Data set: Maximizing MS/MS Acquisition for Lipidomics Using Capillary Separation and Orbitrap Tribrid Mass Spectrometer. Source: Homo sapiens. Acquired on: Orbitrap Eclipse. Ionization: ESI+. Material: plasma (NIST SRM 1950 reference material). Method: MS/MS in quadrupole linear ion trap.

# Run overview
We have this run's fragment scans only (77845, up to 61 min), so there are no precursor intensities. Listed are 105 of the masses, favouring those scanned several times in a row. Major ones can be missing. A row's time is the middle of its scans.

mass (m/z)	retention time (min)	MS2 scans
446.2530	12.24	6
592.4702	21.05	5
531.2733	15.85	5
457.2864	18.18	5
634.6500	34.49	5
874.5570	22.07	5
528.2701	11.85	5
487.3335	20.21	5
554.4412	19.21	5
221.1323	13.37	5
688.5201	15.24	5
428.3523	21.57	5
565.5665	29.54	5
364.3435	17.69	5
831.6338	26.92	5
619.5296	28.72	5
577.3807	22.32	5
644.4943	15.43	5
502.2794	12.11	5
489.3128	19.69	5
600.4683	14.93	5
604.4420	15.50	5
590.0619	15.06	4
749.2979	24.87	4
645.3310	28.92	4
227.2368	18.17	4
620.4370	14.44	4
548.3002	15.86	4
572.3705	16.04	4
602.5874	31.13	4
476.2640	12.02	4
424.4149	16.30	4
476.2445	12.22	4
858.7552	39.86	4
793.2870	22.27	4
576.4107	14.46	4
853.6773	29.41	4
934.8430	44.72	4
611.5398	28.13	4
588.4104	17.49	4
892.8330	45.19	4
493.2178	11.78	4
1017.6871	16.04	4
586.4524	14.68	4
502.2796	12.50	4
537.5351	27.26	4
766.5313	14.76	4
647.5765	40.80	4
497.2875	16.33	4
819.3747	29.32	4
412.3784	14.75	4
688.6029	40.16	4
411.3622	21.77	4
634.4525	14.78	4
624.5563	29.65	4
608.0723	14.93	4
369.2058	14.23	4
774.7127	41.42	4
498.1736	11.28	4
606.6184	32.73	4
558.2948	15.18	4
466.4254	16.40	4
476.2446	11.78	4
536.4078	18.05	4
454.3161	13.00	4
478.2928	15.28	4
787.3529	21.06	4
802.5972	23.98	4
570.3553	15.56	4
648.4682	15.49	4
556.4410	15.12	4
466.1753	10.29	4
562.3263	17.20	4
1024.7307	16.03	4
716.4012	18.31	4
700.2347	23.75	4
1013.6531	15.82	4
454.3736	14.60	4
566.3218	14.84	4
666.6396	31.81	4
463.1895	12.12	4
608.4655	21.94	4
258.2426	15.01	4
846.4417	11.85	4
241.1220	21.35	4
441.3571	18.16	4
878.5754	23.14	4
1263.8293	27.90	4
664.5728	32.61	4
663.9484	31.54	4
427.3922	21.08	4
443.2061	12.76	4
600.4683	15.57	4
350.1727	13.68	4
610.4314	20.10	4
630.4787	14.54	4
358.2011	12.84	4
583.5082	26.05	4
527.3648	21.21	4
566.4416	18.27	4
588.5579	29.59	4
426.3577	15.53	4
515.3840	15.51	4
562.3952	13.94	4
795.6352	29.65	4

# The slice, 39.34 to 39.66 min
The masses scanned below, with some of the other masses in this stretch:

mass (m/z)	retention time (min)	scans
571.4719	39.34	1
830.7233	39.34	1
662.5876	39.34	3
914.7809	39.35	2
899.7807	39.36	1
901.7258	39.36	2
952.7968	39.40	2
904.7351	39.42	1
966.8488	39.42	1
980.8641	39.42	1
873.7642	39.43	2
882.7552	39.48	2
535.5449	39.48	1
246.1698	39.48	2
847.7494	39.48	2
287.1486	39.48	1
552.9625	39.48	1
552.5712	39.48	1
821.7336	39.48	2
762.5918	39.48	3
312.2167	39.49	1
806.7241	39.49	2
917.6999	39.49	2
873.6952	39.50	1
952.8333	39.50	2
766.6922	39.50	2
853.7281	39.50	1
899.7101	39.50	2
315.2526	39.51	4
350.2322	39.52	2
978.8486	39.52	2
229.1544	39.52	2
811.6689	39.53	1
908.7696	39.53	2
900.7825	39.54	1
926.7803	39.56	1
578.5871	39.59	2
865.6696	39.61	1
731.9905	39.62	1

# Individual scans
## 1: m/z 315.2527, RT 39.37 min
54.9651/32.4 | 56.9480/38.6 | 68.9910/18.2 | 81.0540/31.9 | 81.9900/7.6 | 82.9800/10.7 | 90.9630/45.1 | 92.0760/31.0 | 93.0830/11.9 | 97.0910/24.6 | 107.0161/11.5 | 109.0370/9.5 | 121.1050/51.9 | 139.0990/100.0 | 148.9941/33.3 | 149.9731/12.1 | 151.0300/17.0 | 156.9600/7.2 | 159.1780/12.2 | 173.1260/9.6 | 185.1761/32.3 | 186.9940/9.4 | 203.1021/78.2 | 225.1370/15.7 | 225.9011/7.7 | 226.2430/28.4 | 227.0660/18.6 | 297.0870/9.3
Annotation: The ion is C18H35O4+. A better scan would help confirm this. Much of the strong signal is not assigned to this ion.

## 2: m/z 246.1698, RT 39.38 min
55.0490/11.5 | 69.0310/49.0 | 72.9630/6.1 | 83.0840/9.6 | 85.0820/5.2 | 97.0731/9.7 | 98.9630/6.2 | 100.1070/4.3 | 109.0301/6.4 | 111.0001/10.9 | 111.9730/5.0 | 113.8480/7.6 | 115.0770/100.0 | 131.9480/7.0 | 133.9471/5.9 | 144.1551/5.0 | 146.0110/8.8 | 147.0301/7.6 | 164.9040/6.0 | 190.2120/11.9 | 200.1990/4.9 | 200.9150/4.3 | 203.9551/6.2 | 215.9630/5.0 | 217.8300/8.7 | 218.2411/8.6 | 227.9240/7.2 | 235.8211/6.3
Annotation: Best ion formula, uncertain: C12H24NO4+. Much of the strong signal is not assigned to this ion.

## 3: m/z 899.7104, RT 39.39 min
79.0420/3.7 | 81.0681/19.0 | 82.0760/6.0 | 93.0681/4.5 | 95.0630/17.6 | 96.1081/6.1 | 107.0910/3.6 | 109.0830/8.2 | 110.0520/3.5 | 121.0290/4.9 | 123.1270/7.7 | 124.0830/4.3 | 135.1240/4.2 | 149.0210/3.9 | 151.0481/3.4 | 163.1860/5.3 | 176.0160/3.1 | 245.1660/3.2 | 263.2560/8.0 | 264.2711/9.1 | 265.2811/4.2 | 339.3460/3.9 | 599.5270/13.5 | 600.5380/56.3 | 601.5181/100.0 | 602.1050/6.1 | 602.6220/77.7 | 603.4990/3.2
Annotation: Best ion formula, uncertain: C57H96NaO6+.

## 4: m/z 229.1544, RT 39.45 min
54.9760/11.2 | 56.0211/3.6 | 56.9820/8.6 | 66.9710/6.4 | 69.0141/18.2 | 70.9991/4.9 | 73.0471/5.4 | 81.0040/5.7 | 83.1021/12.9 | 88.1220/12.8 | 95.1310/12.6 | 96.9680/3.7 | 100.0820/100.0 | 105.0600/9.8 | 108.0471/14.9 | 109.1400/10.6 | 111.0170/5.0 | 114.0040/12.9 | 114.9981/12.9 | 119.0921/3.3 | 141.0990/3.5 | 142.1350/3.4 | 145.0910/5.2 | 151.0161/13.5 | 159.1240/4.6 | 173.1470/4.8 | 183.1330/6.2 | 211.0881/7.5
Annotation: Best ion formula, uncertain: C11H21N2O3+. A better scan would help confirm this. Much of the strong signal is not assigned to this ion.

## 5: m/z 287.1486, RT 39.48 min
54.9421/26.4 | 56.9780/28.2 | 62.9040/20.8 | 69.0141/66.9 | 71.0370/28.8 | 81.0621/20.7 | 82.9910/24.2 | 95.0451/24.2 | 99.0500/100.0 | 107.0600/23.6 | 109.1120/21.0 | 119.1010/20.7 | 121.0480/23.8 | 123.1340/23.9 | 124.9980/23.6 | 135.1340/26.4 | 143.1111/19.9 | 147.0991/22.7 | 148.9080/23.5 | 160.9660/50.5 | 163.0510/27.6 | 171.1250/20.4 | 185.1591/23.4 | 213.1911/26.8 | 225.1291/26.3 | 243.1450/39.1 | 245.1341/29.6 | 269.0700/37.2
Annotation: Unknown.

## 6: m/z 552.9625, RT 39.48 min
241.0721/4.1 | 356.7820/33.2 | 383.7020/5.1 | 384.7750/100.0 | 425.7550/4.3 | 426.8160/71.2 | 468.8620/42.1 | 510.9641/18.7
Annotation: Reads as inorganic or metal-containing ion.

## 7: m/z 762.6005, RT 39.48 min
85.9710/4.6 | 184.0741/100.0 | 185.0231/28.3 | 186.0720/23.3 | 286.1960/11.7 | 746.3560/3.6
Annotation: [M+H]+ of PC 34:0, C42H84NO8P (rule-based lipid annotation). Only the total of carbons and double bonds is known.

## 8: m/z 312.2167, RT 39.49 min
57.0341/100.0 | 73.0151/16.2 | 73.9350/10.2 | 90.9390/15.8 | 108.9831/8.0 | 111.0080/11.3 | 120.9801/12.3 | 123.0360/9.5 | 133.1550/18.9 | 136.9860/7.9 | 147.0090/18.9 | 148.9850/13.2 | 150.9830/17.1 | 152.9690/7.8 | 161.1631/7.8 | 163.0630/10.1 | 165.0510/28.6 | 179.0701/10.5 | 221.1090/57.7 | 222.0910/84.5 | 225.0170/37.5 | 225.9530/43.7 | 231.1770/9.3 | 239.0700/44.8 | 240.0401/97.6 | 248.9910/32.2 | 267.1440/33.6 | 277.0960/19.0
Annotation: Best ion formula, uncertain: C17H30NO4+. Much of the strong signal is not assigned to this ion.

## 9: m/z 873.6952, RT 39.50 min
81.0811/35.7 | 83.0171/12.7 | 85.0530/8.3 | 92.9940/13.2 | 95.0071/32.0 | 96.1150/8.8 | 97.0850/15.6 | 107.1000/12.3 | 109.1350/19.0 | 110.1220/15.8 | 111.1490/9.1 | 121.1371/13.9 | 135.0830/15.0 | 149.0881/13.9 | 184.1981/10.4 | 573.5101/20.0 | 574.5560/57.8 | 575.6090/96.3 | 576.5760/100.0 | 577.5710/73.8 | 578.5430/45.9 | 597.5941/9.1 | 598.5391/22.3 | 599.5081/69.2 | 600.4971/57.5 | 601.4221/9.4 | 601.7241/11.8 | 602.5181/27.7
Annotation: Best ion formula, uncertain: C55H94NaO6+. Another ion of the same compound would help confirm this.

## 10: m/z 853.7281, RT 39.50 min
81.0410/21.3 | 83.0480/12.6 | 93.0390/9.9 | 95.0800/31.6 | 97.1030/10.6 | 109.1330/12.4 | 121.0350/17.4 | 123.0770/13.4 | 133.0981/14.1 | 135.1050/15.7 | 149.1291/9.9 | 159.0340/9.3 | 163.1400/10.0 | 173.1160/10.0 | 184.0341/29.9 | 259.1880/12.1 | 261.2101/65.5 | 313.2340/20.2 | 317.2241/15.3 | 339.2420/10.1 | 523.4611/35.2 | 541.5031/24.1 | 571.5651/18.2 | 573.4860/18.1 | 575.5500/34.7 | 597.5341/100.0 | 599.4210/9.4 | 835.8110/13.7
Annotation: Best ion formula, uncertain: C55H97O6+. Much of the strong signal is not assigned to this ion.

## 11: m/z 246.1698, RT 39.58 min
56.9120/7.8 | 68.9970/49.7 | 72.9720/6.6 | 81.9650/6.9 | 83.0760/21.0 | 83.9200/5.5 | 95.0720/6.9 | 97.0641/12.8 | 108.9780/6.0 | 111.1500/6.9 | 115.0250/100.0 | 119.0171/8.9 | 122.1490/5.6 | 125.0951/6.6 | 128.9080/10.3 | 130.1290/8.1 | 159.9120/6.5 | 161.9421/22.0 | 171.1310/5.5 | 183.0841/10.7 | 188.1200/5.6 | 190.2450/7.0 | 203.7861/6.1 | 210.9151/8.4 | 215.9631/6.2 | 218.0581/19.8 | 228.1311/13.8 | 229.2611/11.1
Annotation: Best ion formula, uncertain: C12H24NO4+.

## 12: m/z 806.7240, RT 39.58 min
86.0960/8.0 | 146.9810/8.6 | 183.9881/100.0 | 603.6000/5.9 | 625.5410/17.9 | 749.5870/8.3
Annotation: Best ion formula, uncertain: C50H96NO6+.

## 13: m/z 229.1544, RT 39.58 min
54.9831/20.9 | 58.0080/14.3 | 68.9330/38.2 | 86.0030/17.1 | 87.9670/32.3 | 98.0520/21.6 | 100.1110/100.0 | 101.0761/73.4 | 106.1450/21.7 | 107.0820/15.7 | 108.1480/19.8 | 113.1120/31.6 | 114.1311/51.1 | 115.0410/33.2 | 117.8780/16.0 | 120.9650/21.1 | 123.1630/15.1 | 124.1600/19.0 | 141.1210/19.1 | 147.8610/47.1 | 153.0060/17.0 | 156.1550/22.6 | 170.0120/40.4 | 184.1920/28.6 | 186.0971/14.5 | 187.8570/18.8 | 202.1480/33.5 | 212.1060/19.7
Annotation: Best ion formula, uncertain: C11H21N2O3+. A better scan would help confirm this. Much of the strong signal is not assigned to this ion.

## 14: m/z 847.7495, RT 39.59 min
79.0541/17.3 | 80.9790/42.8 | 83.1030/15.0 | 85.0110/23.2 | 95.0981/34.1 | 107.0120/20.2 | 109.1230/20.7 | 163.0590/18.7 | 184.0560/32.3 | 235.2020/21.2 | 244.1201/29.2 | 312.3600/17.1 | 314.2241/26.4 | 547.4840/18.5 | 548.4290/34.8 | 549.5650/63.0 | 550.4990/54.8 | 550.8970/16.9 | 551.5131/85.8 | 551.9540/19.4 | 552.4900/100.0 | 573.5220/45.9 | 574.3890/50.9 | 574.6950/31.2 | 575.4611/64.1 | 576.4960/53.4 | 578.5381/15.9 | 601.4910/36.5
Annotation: Best ion formula, uncertain: C52H99N2O6+. Another ion of the same compound would help confirm this.

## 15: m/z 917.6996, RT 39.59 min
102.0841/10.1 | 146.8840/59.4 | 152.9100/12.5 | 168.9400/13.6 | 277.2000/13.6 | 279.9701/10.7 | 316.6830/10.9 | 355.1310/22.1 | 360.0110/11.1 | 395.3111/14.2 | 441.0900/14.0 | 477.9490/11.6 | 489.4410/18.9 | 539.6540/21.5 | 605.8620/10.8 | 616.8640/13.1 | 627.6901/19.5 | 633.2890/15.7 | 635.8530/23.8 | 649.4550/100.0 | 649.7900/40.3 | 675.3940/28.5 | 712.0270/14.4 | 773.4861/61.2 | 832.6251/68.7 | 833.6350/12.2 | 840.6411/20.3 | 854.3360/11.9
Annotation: Best ion formula, uncertain: C57H98KO6+. Another ion of the same compound would help confirm this.

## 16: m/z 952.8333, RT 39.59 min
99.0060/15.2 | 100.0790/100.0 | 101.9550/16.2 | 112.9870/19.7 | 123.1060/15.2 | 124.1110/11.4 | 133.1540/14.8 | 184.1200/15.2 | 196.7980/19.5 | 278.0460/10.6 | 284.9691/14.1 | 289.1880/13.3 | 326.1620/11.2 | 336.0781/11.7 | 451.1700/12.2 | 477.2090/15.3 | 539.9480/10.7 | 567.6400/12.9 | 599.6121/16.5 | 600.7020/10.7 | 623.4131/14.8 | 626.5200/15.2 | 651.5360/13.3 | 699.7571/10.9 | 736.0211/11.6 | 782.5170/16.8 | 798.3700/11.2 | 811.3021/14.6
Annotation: The ion is C61H110NO6+.

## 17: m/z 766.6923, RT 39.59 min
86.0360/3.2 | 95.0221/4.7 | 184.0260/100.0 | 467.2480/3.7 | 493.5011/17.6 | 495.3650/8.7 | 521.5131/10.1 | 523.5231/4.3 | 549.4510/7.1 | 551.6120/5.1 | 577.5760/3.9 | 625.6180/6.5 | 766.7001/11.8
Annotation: Best ion formula, uncertain: C47H92NO6+. A better scan would help confirm this. Much of the strong signal is not assigned to this ion.

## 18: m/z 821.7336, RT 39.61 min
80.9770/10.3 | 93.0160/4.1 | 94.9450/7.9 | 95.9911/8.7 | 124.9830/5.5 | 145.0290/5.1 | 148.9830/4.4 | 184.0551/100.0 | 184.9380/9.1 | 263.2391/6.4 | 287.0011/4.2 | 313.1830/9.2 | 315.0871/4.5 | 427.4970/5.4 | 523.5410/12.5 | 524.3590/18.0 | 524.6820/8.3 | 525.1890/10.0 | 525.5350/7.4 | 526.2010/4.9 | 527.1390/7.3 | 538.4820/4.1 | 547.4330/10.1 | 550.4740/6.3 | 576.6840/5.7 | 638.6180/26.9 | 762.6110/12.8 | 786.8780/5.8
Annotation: Best ion formula, uncertain: C50H97N2O6+. Another ion of the same compound would help confirm this. Much of the strong signal is not assigned to this ion.

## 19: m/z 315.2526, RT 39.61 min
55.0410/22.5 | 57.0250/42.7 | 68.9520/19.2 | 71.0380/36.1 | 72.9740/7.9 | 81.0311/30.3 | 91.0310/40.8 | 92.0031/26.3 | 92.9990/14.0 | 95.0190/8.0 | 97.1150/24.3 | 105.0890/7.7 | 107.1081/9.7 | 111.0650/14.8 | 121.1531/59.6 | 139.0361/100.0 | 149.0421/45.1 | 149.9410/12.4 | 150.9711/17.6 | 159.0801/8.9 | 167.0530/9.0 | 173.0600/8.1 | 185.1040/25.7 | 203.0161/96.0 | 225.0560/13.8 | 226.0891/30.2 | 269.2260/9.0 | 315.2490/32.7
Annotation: The ion is C18H35O4+. A better scan would help confirm this. Much of the strong signal is not assigned to this ion.

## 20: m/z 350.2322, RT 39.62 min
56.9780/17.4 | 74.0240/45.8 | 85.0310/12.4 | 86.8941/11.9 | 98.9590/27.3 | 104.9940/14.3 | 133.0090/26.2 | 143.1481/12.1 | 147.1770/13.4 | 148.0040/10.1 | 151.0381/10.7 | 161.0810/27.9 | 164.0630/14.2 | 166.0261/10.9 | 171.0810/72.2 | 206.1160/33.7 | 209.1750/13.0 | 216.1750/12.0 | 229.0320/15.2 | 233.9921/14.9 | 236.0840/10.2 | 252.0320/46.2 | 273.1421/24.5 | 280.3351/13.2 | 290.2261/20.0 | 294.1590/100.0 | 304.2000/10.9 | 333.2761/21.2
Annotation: Best ion formula, uncertain: C20H32NO4+.

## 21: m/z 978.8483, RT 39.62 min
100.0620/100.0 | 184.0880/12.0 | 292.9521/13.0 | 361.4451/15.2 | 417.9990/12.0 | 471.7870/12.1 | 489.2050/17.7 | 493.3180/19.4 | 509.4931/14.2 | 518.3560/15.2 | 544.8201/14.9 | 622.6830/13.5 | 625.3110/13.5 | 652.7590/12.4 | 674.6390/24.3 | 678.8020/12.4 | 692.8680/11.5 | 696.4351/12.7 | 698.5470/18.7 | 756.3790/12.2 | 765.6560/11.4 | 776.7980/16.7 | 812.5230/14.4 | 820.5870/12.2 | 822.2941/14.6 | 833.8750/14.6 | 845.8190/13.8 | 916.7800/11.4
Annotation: The ion is C63H112NO6+.

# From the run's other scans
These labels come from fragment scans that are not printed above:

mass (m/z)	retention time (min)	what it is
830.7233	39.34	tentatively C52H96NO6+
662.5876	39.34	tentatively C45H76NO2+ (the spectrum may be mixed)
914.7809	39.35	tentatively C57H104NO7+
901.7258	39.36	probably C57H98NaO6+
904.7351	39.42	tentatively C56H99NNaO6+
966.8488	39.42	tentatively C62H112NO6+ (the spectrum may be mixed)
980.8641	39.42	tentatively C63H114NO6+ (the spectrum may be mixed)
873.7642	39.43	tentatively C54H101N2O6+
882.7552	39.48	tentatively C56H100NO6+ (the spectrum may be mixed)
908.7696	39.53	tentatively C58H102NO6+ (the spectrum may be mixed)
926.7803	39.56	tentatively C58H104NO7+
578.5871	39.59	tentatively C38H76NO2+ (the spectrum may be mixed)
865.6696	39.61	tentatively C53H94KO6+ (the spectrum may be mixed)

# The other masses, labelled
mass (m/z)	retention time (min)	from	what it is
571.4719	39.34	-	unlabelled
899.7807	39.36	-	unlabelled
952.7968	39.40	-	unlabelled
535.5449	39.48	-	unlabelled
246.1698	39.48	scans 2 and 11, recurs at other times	tentatively C12H24NO4+ (the spectrum may be mixed) (perhaps background, or a peak's tail)
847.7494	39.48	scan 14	tentatively C52H99N2O6+
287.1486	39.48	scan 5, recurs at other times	unlabelled (perhaps background, or a peak's tail)
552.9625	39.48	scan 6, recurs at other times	probably an inorganic or metal-containing ion (perhaps background, or a peak's tail)
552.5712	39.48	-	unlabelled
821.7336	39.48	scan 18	tentatively C50H97N2O6+ (the spectrum may be mixed)
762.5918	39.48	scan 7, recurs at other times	PC 34:0, C42H84NO8P [M+H]+ (perhaps background, or a peak's tail)
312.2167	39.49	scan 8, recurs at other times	tentatively C17H30NO4+ (the spectrum may be mixed) (perhaps background, or a peak's tail)
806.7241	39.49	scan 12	tentatively C50H96NO6+
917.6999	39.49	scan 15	tentatively C57H98KO6+
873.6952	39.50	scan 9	tentatively C55H94NaO6+
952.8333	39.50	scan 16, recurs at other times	probably C61H110NO6+ (perhaps background, or a peak's tail)
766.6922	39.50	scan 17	tentatively C47H92NO6+ (the spectrum may be mixed)
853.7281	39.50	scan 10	tentatively C55H97O6+ (the spectrum may be mixed)
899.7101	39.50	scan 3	tentatively C57H96NaO6+
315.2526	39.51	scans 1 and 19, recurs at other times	probably C18H35O4+ (the spectrum may be mixed) (perhaps background, or a peak's tail)
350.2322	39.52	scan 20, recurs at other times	tentatively C20H32NO4+ (perhaps background, or a peak's tail)
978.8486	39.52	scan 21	probably C63H112NO6+
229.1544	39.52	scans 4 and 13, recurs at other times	tentatively C11H21N2O3+ (the spectrum may be mixed) (perhaps background, or a peak's tail)
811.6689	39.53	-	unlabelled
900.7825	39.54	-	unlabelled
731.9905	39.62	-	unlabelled